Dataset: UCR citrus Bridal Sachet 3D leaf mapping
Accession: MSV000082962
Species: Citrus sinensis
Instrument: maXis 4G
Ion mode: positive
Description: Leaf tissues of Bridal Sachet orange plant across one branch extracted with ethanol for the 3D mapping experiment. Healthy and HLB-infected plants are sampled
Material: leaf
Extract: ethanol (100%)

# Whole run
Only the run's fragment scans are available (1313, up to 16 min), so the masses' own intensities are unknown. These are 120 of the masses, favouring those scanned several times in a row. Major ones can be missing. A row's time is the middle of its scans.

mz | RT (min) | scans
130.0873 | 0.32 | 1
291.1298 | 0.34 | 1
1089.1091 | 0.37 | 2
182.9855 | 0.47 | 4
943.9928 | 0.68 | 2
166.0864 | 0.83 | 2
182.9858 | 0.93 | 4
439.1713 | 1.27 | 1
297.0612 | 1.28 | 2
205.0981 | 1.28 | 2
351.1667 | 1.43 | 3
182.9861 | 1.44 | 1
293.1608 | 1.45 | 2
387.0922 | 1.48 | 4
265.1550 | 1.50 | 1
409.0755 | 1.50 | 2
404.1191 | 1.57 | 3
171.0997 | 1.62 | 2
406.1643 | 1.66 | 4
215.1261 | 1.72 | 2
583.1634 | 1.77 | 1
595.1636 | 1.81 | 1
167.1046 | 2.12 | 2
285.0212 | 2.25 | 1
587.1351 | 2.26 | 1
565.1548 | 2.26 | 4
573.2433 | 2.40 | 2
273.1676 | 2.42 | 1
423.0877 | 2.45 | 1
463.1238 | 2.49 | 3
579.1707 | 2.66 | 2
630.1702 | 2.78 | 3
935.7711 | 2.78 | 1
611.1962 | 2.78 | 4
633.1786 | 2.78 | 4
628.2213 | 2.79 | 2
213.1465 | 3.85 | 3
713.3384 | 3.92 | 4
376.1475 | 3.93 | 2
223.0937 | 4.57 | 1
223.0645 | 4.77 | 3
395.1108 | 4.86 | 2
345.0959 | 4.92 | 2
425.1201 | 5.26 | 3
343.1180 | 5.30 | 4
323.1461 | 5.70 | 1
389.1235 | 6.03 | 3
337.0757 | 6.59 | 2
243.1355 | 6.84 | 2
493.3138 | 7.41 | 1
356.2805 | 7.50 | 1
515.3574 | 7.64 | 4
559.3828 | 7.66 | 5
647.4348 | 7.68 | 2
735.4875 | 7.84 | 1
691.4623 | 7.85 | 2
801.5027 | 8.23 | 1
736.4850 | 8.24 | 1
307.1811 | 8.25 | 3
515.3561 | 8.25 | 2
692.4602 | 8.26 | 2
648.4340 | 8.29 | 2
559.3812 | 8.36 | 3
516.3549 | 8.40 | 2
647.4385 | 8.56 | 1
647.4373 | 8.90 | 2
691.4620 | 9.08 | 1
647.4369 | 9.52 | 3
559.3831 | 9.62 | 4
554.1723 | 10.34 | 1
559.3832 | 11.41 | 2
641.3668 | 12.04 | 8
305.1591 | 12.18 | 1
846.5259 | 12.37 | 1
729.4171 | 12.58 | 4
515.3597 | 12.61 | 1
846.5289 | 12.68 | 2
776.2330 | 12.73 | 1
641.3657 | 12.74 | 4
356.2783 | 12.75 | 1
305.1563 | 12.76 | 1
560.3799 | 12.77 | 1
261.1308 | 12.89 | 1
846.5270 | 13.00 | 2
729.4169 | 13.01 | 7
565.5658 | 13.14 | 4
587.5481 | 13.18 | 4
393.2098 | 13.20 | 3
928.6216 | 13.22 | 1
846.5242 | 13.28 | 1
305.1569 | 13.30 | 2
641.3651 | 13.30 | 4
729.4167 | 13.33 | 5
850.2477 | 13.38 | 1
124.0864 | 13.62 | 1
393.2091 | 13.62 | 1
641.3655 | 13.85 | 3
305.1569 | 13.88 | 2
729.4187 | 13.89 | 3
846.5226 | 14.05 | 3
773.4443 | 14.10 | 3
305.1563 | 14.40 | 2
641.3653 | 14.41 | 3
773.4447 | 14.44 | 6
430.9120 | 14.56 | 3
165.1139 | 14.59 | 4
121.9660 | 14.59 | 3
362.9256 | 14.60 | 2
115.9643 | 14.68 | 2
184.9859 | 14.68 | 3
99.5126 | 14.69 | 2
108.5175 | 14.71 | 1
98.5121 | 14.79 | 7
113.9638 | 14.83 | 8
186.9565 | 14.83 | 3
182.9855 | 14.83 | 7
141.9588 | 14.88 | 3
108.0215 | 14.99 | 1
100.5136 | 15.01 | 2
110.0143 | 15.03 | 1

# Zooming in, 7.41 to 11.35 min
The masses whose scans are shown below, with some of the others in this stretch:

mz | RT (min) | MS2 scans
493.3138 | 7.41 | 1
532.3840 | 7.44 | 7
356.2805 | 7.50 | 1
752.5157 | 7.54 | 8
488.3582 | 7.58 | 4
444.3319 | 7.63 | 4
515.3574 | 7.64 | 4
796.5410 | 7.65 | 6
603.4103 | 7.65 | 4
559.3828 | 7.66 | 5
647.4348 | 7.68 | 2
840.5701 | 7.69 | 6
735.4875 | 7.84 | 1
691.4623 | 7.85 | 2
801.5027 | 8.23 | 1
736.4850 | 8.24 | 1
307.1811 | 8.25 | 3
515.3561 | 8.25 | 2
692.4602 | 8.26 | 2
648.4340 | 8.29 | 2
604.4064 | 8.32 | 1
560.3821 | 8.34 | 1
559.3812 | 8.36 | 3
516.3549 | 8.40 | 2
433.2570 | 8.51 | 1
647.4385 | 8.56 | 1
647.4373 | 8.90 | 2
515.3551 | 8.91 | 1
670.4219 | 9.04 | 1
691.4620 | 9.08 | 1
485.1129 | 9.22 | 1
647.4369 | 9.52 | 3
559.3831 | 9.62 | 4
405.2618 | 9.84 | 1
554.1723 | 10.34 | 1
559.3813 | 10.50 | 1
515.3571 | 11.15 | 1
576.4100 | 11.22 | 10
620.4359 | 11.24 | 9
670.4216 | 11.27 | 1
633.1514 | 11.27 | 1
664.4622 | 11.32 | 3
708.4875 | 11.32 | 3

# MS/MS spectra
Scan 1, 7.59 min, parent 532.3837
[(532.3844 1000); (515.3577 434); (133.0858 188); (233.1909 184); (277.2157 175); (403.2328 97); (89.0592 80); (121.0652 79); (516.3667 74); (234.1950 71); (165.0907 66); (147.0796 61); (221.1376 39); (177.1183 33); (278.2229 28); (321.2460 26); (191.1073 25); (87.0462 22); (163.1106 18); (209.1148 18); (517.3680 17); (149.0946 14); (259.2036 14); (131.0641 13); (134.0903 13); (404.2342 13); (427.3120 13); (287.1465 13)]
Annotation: Likely CC(C)(C)CC(C)(C)c1ccc(OCCOCCOCCOCCOCCOCCOCCO)cc1 (C28H50O8, [M+NH4]+). Estimated probability 0.74. Likely class: Benzene and substituted derivatives.
Peak formulas, by exact mass: 121.0652 C8H9O+ | 147.0796 C10H11O+ | 163.1106 C11H15O+ | 165.0907 C10H13O2+ | 191.1073 C12H15O2+ | 209.1148 C12H17O3+ | 277.2157 C18H29O2+ (piece *CCOCCOc1ccc(C(C)(C)CC(C)(C)C)cc1) | 403.2328 C20H35O8+ (piece *c1ccc(OCCOCCOCCOCCOCCOCCOCCO)cc1) | 515.3577 C28H51O8+ | 532.3844 precursor
Structure candidates for C28H50O8 [M+NH4]+, most likely first: CC(C)(C)CC(C)(C)c1ccc(OCCOCCOCCOCCOCCOCCOCCO)cc1, p=0.74 | CCCCCC(C)(C)c1ccc(OCCOCCOCCOCCOCCOCCOCCO)cc1, p=0.04 | not listed, p=0.22

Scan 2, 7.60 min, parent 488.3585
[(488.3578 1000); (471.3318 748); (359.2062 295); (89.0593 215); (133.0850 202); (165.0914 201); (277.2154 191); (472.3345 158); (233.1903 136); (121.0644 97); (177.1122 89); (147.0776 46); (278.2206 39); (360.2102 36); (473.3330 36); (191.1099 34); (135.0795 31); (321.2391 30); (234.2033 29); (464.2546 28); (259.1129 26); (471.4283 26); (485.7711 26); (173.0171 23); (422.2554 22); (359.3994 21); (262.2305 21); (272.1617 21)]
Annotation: Likely CC(C)(C)CC(C)(C)c1ccc(OCCOCCOCCOCCOCCOCCO)cc1 (C26H46O7, [M+NH4]+). Estimated probability 0.75.
Peak formulas, by exact mass: 121.0644 C8H9O+ | 135.0795 C9H11O+ | 165.0914 C10H13O2+ | 359.2062 C18H31O7+ (piece *c1ccc(OCCOCCOCCOCCOCCOCCO)cc1) | 471.3318 C26H47O7+ | 488.3578 precursor
Structure candidates for C26H46O7 [M+NH4]+, most likely first: CC(C)(C)CC(C)(C)c1ccc(OCCOCCOCCOCCOCCOCCO)cc1, p=0.75 | not listed, p=0.25

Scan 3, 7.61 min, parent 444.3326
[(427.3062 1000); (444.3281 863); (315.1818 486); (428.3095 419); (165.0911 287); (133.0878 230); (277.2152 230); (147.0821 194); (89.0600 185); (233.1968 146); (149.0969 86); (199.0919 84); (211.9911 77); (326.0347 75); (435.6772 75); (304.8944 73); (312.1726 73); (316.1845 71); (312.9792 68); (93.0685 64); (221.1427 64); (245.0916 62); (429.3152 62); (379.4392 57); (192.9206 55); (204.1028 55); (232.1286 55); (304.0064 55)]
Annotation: The ion is C24H46NO6+. A better scan would help confirm this. Estimated probability 0.97.
Peak formulas, by exact mass: 93.0685 C7H9+ | 149.0969 C10H13O+ | 165.0911 C10H13O2+ | 204.1028 C12H14NO2+ | 315.1818 C16H27O6+ | 427.3062 C24H43O6+ | 444.3281 precursor

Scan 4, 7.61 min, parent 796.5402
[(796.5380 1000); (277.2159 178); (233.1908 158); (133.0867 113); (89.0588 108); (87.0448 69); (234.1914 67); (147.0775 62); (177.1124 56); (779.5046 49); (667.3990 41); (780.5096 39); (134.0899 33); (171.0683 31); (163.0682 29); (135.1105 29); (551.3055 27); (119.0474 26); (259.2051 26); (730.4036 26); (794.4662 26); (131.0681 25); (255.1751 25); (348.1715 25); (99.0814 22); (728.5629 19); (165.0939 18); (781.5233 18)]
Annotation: The ion is C40H78NO14+. A better scan would help confirm this. Estimated probability 0.95.
Peak formulas, by exact mass: 87.0448 C4H7O2+ | 89.0588 C4H9O2+ | 99.0814 C6H11O+ | 119.0474 C8H7O+ | 177.1124 C8H17O4+ | 255.1751 C18H23O+ | 259.2051 C18H27O+ | 277.2159 C18H29O2+ | 348.1715 C26H22N+ | 551.3055 C26H47O12+ | 779.5046 C40H75O14+ | 780.5096 C39H74NO14+ | 796.5380 precursor

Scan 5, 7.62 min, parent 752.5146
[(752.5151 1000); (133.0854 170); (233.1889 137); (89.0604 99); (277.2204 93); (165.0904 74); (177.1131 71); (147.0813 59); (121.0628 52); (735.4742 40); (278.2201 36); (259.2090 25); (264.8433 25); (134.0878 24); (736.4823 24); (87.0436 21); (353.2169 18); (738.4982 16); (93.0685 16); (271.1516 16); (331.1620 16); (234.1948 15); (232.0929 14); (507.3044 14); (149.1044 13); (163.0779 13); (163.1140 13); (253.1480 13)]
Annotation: [M+NH4]+ of C38H70O13; a weak lead is CC(C)(C)CC(C)(C)c1ccc(OCCOCCOCCOCCOCCOCCOCCOCCOCCOCCOCCOCCO)cc1 or something close to it. Estimated probability 0.51.
Peak formulas, by exact mass: 87.0436 C4H7O2+ | 89.0604 C4H9O2+ | 93.0685 C7H9+ | 121.0628 C8H9O+ | 147.0813 C10H11O+ | 165.0904 C10H13O2+ | 177.1131 C8H17O4+ | 271.1516 C14H23O5+ | 353.2169 C16H33O8+ | 736.4823 C37H70NO13+ | 738.4982 C37H72NO13+ | 752.5151 precursor
Structure candidates for C38H70O13 [M+NH4]+, most likely first: CC(C)(C)CC(C)(C)c1ccc(OCCOCCOCCOCCOCCOCCOCCOCCOCCOCCOCCOCCO)cc1, p=0.27 | CCCCCCCCc1ccc(OCCOCCOCCOCCOCCOCCOCCOCCOCCOCCOCCOCCO)cc1, p=0.12 | not listed, p=0.61

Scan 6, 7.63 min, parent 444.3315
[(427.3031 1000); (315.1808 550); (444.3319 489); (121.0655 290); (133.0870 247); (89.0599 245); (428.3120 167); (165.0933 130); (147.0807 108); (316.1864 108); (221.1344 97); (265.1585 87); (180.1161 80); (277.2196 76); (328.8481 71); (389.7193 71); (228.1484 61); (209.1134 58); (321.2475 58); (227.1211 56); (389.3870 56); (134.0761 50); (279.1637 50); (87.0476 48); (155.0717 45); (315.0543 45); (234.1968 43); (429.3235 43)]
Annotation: Likely CC(C)(C)CC(C)(C)c1ccc(OCCOCCOCCOCCOCCO)cc1 (C24H42O6, [M+NH4]+). Estimated probability 0.72. Likely class: Benzene and substituted derivatives. A better scan would help confirm this.
Peak formulas, by exact mass: 121.0655 C8H9O+ | 147.0807 C10H11O+ | 315.1808 C16H27O6+ (piece *c1ccc(OCCOCCOCCOCCOCCO)cc1) | 427.3031 C24H43O6+ | 444.3319 precursor
Structure candidates for C24H42O6 [M+NH4]+, most likely first: CC(C)(C)CC(C)(C)c1ccc(OCCOCCOCCOCCOCCO)cc1, p=0.72 | not listed, p=0.28

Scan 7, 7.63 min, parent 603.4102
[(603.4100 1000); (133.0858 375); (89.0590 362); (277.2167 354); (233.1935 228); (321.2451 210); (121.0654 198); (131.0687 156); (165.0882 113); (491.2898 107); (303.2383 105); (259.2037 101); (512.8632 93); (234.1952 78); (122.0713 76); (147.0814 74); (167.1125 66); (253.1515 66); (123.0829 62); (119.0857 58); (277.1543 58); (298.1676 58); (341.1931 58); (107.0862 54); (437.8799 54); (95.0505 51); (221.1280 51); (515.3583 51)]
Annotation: Ion C32H59O10+, likely [M+H]+ of C32H58O10; structure open. A better scan would help confirm this. Estimated probability 0.89.
Peak formulas, by exact mass: 89.0590 C4H9O2+ | 107.0862 C8H11+ | 119.0857 C9H11+ | 121.0654 C8H9O+ | 131.0687 C6H11O3+ | 147.0814 C10H11O+ | 259.2037 C18H27O+ | 277.2167 C18H29O2+ | 341.1931 C18H29O6+ | 515.3583 C28H51O8+ | 603.4100 precursor
Structure candidates for C32H58O10 [M+H]+, most likely first: Igepal CA, CC(C)(C)CC(C)(C)c1ccc(OCCOCCOCCOCCOCCOCCOCCOCCOCCO)cc1, p=0.21 | not listed, p=0.79

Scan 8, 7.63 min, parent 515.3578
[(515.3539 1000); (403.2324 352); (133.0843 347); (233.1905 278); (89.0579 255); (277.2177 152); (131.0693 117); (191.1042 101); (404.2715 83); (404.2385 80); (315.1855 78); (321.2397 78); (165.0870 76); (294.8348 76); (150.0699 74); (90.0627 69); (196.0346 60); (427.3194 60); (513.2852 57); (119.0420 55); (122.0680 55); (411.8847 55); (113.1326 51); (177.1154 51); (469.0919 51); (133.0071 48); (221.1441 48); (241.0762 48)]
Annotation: Best ion formula, uncertain: C28H51O8+. Estimated probability 0.59.
Peak formulas, by exact mass: 113.1326 C8H17+ | 131.0693 C6H11O3+ | 191.1042 C12H15O2+ | 277.2177 C18H29O2+ | 321.2397 C20H33O3+ | 403.2324 C20H35O8+ | 515.3539 precursor
Structure candidates for C28H50O8 [M+H]+, most likely first: CCCCCCCCc1ccc(OCCOCCOCCOCCOCCOCCOCCO)cc1, p=0.23 | CC(C)(C)CC(C)(C)c1ccc(OCCOCCOCCOCCOCCOCCOCCO)cc1, p=0.22 | CCCCCC(C)(C)c1ccc(OCCOCCOCCOCCOCCOCCOCCO)cc1, p=0.05 | not listed, p=0.50

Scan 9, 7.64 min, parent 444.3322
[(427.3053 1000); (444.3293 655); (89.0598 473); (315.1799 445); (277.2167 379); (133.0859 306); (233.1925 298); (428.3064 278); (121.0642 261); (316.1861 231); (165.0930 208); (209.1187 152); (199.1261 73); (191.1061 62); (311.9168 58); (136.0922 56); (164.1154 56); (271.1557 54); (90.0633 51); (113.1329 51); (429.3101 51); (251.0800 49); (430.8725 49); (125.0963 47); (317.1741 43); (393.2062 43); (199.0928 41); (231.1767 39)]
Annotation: Likely CC(C)(C)CC(C)(C)c1ccc(OCCOCCOCCOCCOCCO)cc1 (C24H42O6, [M+NH4]+). A better scan would help confirm this. Estimated probability 0.72.
Peak formulas, by exact mass: 113.1329 C8H17+ (piece *C(C)(C)CC(C)(C)C) | 121.0642 C8H9O+ | 125.0963 C8H13O+ | 191.1061 C12H15O2+ | 315.1799 C16H27O6+ (piece *c1ccc(OCCOCCOCCOCCOCCO)cc1) | 427.3053 C24H43O6+ | 444.3293 precursor
Structure candidates for C24H42O6 [M+NH4]+, most likely first: CC(C)(C)CC(C)(C)c1ccc(OCCOCCOCCOCCOCCO)cc1, p=0.72 | not listed, p=0.28

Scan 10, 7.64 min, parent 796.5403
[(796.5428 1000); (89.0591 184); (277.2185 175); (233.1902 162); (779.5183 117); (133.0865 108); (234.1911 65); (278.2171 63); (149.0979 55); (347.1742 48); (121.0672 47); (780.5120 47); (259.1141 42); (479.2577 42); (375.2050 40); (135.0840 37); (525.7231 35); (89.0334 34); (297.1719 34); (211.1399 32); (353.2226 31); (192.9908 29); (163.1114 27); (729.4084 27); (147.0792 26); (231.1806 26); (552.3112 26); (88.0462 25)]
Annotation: Best ion formula, uncertain: C40H78NO14+. Estimated probability 0.59.
Peak formulas, by exact mass: 89.0591 C4H9O2+ | 147.0792 C10H11O+ | 163.1114 C11H15O+ | 353.2226 C27H29+ | 779.5183 C40H75O14+ | 780.5120 C39H74NO14+ | 796.5428 precursor
Structure candidates for C40H74O14 [M+NH4]+, most likely first: Triton X-100.13, CC(C)(C)CC(C)(C)c1ccc(OCCOCCOCCOCCOCCOCCOCCOCCOCCOCCOCCOCCOCCO)cc1, p=0.09 | CCCCCCCCc1ccc(OCCOCCOCCOCCOCCOCCOCCOCCOCCOCCOCCOCCOCCO)cc1, p=0.09 | not listed, p=0.82

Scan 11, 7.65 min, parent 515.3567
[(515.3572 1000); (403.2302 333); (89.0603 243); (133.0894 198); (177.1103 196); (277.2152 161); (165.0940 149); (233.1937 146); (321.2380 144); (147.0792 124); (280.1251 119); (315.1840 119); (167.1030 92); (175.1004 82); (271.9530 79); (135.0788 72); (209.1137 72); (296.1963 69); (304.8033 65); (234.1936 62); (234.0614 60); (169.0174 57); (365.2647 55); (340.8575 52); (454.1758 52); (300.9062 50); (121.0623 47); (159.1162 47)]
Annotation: Best ion formula, uncertain: C28H51O8+.

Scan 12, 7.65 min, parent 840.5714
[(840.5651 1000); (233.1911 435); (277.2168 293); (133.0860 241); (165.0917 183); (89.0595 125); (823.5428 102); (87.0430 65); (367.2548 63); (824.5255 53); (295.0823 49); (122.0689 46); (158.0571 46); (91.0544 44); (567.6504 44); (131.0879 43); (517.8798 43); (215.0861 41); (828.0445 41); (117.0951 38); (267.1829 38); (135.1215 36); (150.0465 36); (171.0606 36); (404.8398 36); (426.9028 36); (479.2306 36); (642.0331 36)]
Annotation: Ion C42H82NO15+, likely [M+NH4]+ of C42H78O15; structure open. A better scan would help confirm this. Estimated probability 0.87.
Peak formulas, by exact mass: 87.0430 C4H7O2+ | 89.0595 C4H9O2+ | 91.0544 C7H7+ | 165.0917 C10H13O2+ | 215.0861 C17H11+ | 277.2168 C18H29O2+ | 479.2306 C18H39O14+ | 823.5428 C42H79O15+ | 824.5255 C41H78NO15+ | 840.5651 precursor
Structure candidates for C42H78O15 [M+NH4]+, most likely first: Triton X-100.14, CC(C)(C)CC(C)(C)c1ccc(OCCOCCOCCOCCOCCOCCOCCOCCOCCOCCOCCOCCOCCOCCO)cc1, p=0.30 | CCCCCCCCc1ccc(OCCOCCOCCOCCOCCOCCOCCOCCOCCOCCOCCOCCOCCOCCO)cc1, p=0.09 | not listed, p=0.61

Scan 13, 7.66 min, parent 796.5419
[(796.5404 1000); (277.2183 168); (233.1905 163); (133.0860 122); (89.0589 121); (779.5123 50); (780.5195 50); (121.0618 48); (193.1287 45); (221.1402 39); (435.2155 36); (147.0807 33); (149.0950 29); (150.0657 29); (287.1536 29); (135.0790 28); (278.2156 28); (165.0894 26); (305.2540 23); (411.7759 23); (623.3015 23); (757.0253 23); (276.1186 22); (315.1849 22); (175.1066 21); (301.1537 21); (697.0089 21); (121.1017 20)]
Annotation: The ion is C40H78NO14+. A better scan would help confirm this. Estimated probability 0.95.
Peak formulas, by exact mass: 89.0589 C4H9O2+ | 121.1017 C9H13+ | 135.0790 C9H11O+ | 147.0807 C10H11O+ | 149.0950 C10H13O+ | 165.0894 C10H13O2+ | 435.2155 C27H31O5+ | 779.5123 C40H75O14+ | 796.5404 precursor

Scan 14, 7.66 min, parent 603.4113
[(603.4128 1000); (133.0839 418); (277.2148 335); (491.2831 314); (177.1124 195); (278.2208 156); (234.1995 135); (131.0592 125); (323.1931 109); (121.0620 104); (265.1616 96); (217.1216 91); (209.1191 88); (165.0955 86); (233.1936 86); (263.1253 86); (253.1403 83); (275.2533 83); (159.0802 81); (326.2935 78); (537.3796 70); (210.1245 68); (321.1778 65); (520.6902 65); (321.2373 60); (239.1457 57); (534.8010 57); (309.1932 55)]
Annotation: Best ion formula, uncertain: C32H59O10+. Estimated probability 0.58.
Peak formulas, by exact mass: 159.0802 C11H11O+ | 177.1124 C8H17O4+ | 217.1216 C14H17O2+ | 253.1403 C14H21O4+ | 263.1253 C15H19O4+ | 265.1616 C12H25O6+ | 277.2148 C18H29O2+ | 491.2831 C24H43O10+ | 537.3796 C31H53O7+ | 603.4128 precursor
Structure candidates for C32H58O10 [M+H]+, most likely first: Igepal CA, CC(C)(C)CC(C)(C)c1ccc(OCCOCCOCCOCCOCCOCCOCCOCCOCCO)cc1, p=0.15 | CCCCCCCCc1ccc(OCCOCCOCCOCCOCCOCCOCCOCCOCCO)cc1, p=0.10 | CC(C)CCCCCc1ccc(OCCOCCOCCOCCOCCOCCOCCOCCOCCO)cc1, p=0.04 | not listed, p=0.71

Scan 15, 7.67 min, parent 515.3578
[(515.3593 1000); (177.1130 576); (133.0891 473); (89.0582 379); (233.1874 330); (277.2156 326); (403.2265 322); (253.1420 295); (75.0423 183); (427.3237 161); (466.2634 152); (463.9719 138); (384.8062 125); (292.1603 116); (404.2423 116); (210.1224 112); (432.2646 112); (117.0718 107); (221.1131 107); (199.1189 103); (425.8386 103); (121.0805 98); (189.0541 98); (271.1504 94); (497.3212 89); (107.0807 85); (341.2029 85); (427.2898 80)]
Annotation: Best ion formula, uncertain: C28H51O8+.

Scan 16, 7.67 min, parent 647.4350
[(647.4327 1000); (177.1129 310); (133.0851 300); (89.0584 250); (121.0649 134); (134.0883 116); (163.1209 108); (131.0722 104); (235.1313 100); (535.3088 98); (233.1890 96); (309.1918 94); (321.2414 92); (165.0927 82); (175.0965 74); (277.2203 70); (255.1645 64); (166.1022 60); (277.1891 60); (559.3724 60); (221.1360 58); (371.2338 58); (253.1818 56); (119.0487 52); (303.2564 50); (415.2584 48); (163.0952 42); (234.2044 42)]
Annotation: Best ion formula, uncertain: C34H63O11+. Estimated probability 0.59.
Peak formulas, by exact mass: 89.0584 C4H9O2+ | 119.0487 C8H7O+ | 121.0649 C8H9O+ | 163.0952 C7H15O4+ | 175.0965 C8H15O4+ | 177.1129 C8H17O4+ | 221.1360 C10H21O5+ | 235.1313 C14H19O3+ | 309.1918 C14H29O7+ | 321.2414 C20H33O3+ | 535.3088 C26H47O11+ | 647.4327 precursor
Structure candidates for C34H62O11 [M+H]+, most likely first: CC(C)(C)c1ccc(OCCOCCOCCOCCOCCOCCOCCOCCOCCOCCO)c(C(C)(C)C)c1, p=0.21 | Oxtoxynol-10, CC(C)(C)CC(C)(C)c1ccc(OCCOCCOCCOCCOCCOCCOCCOCCOCCOCCO)cc1, p=0.16 | CCCCCCCCc1ccc(C(O)COCCOCCOCCOCCOCCOCCOCCOCCOCCO)cc1, p=0.04 | CCCCCCCCc1ccc(OCCOCCOCCOCCOCCOCCOCCOCCOCCOCCO)cc1, p=0.03 | not listed, p=0.56

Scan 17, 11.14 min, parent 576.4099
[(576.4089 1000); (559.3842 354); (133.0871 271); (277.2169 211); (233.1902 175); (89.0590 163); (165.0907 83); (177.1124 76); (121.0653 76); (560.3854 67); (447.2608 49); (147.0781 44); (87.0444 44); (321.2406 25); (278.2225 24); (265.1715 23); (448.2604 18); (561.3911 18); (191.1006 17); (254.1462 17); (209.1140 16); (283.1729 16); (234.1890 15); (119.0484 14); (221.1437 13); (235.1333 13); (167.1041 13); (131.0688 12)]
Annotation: The ion is C30H58NO9+. Estimated probability 1.00. Likely class: Benzene and substituted derivatives.
Peak formulas, by exact mass: 87.0444 C4H7O2+ | 89.0590 C4H9O2+ | 121.0653 C8H9O+ | 165.0907 C10H13O2+ | 177.1124 C8H17O4+ | 277.2169 C18H29O2+ | 283.1729 C12H27O7+ | 447.2608 C22H39O9+ | 559.3842 C30H55O9+ | 576.4089 precursor

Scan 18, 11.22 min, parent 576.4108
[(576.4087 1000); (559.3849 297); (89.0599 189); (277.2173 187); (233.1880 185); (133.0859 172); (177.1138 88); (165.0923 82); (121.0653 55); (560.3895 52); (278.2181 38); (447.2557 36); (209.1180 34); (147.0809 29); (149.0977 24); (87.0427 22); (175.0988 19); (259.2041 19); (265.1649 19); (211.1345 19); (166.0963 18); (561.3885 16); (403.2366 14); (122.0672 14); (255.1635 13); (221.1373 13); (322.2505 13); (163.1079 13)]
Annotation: The ion is C30H58NO9+. Estimated probability 1.00. Likely class: Benzene and substituted derivatives.
Peak formulas, by exact mass: 87.0427 C4H7O2+ | 89.0599 C4H9O2+ | 121.0653 C8H9O+ | 147.0809 C10H11O+ | 209.1180 C12H17O3+ | 221.1373 C10H21O5+ | 259.2041 C18H27O+ | 265.1649 C12H25O6+ | 277.2173 C18H29O2+ | 447.2557 C22H39O9+ | 559.3849 C30H55O9+ | 576.4087 precursor

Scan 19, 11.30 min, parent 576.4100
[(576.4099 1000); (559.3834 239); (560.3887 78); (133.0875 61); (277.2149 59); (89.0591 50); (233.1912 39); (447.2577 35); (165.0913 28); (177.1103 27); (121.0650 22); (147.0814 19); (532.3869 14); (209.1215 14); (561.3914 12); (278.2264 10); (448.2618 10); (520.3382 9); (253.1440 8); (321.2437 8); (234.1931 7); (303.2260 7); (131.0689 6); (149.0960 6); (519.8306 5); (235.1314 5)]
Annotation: The ion is C30H58NO9+. Estimated probability 1.00. Likely class: Benzene and substituted derivatives.
Peak formulas, by exact mass: 89.0591 C4H9O2+ | 121.0650 C8H9O+ | 147.0814 C10H11O+ | 165.0913 C10H13O2+ | 177.1103 C8H17O4+ | 277.2149 C18H29O2+ | 447.2577 C22H39O9+ | 532.3869 C28H54NO8+ | 559.3834 C30H55O9+ | 576.4099 precursor

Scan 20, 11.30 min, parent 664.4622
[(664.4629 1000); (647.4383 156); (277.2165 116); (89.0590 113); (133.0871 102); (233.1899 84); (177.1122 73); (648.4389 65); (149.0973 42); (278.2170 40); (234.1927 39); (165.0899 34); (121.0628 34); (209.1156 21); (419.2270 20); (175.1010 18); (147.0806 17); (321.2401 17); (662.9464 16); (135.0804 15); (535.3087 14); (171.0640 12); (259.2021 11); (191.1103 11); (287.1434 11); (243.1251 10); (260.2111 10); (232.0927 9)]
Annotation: The ion is C34H66NO11+. Estimated probability 0.99. Likely class: Benzene and substituted derivatives.
Peak formulas, by exact mass: 89.0590 C4H9O2+ | 121.0628 C8H9O+ | 135.0804 C9H11O+ | 147.0806 C10H11O+ | 165.0899 C10H13O2+ | 171.0640 C8H11O4+ | 177.1122 C8H17O4+ | 209.1156 C12H17O3+ | 277.2165 C18H29O2+ | 287.1434 C21H19O+ | 321.2401 C20H33O3+ | 419.2270 C20H35O9+ | 535.3087 C26H47O11+ | 647.4383 C34H63O11+ | 664.4629 precursor

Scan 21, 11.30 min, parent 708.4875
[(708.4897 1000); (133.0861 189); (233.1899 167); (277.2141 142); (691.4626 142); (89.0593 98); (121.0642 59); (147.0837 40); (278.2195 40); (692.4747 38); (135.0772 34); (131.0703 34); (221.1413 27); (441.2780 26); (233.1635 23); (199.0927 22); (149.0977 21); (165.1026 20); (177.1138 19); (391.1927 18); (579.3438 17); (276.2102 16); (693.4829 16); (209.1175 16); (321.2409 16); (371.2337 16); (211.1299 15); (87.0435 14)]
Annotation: Ion C36H70NO12+, likely [M+NH4]+ of C36H66O12; structure open. Estimated probability 0.93.
Peak formulas, by exact mass: 87.0435 C4H7O2+ | 89.0593 C4H9O2+ | 121.0642 C8H9O+ | 131.0703 C6H11O3+ | 209.1175 C12H17O3+ | 277.2141 C18H29O2+ | 321.2409 C20H33O3+ | 371.2337 C27H31O+ | 391.1927 C18H31O9+ | 691.4626 C36H67O12+ | 708.4897 precursor
Structure candidates for C36H66O12 [M+NH4]+, most likely first: Octoxynol-11, CC(C)(C)CC(C)(C)c1ccc(OCCOCCOCCOCCOCCOCCOCCOCCOCCOCCOCCO)cc1, p=0.51 | CCCCCCCCc1ccc(OCCOCCOCCOCCOCCOCCOCCOCCOCCOCCOCCO)cc1, p=0.11 | not listed, p=0.38

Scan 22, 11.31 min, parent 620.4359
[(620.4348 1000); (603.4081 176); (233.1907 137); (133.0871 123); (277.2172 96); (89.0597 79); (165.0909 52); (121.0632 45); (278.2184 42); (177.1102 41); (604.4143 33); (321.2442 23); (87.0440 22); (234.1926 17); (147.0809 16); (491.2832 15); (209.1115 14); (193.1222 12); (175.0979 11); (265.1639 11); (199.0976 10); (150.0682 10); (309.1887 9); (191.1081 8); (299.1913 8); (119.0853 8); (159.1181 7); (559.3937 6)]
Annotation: The ion is C32H62NO10+. Estimated probability 0.99.
Peak formulas, by exact mass: 87.0440 C4H7O2+ | 89.0597 C4H9O2+ | 119.0853 C9H11+ | 121.0632 C8H9O+ | 147.0809 C10H11O+ | 165.0909 C10H13O2+ | 177.1102 C8H17O4+ | 193.1222 C12H17O2+ | 265.1639 C12H25O6+ | 277.2172 C18H29O2+ | 309.1887 C14H29O7+ | 491.2832 C24H43O10+ | 603.4081 C32H59O10+ | 620.4348 precursor

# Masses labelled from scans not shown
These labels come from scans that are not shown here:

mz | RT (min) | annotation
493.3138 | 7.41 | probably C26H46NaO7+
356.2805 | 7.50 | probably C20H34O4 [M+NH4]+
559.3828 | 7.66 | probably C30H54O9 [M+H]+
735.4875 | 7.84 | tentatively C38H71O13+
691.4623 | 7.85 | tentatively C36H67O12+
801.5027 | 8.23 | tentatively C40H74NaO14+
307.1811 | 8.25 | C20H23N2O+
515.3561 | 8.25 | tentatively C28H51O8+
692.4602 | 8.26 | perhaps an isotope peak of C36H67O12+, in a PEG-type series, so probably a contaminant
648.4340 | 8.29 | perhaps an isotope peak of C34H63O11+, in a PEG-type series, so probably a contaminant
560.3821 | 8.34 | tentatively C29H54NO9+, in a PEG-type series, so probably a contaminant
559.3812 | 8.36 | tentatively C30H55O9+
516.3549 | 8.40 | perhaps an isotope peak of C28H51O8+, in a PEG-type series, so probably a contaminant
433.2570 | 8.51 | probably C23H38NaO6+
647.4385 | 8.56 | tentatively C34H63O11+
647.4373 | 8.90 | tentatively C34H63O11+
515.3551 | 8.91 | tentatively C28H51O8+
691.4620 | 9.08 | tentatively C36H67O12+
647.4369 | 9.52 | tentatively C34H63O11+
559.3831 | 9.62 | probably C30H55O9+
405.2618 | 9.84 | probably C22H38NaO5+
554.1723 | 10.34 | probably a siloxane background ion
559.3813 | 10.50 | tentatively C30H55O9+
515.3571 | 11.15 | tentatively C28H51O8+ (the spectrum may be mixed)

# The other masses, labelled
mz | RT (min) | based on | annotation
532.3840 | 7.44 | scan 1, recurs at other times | likely CC(C)(C)CC(C)(C)c1ccc(OCCOCCOCCOCCOCCOCCOCCO)cc1, C28H50O8 [M+NH4]+, usually a lab contaminant (perhaps background, or a peak's tail)
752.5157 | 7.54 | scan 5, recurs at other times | tentatively CC(C)(C)CC(C)(C)c1ccc(OCCOCCOCCOCCOCCOCCOCCOCCOCCOCCOCCOCCO)cc1 or an isomer, C38H70O13 [M+NH4]+, usually a lab contaminant (perhaps background, or a peak's tail)
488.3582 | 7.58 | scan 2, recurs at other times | likely CC(C)(C)CC(C)(C)c1ccc(OCCOCCOCCOCCOCCOCCO)cc1, C26H46O7 [M+NH4]+, usually a lab contaminant (perhaps background, or a peak's tail)
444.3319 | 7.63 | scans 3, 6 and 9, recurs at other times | likely CC(C)(C)CC(C)(C)c1ccc(OCCOCCOCCOCCOCCO)cc1, C24H42O6 [M+NH4]+, usually a lab contaminant (perhaps background, or a peak's tail)
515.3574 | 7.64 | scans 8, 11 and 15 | tentatively C28H51O8+
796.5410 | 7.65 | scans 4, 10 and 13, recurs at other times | probably C40H78NO14+ (perhaps background, or a peak's tail)
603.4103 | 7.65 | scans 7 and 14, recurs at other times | probably C32H58O10 [M+H]+ (perhaps background, or a peak's tail)
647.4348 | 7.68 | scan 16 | tentatively C34H63O11+
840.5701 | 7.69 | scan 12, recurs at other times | probably C42H78O15 [M+NH4]+ (perhaps background, or a peak's tail)
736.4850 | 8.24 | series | probably an ethoxylated polymer, in a series with steps of C2H4O
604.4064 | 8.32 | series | probably an ethoxylated polymer, in a series with steps of C2H4O
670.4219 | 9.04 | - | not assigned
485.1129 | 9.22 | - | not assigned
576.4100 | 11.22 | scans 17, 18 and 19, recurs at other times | C30H58NO9+ (perhaps background, or a peak's tail)
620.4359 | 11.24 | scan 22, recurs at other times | C32H62NO10+ (perhaps background, or a peak's tail)
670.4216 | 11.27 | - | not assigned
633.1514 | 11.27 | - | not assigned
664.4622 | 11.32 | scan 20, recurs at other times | C34H66NO11+ (perhaps background, or a peak's tail)
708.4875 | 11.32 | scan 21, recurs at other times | probably C36H66O12 [M+NH4]+ (perhaps background, or a peak's tail)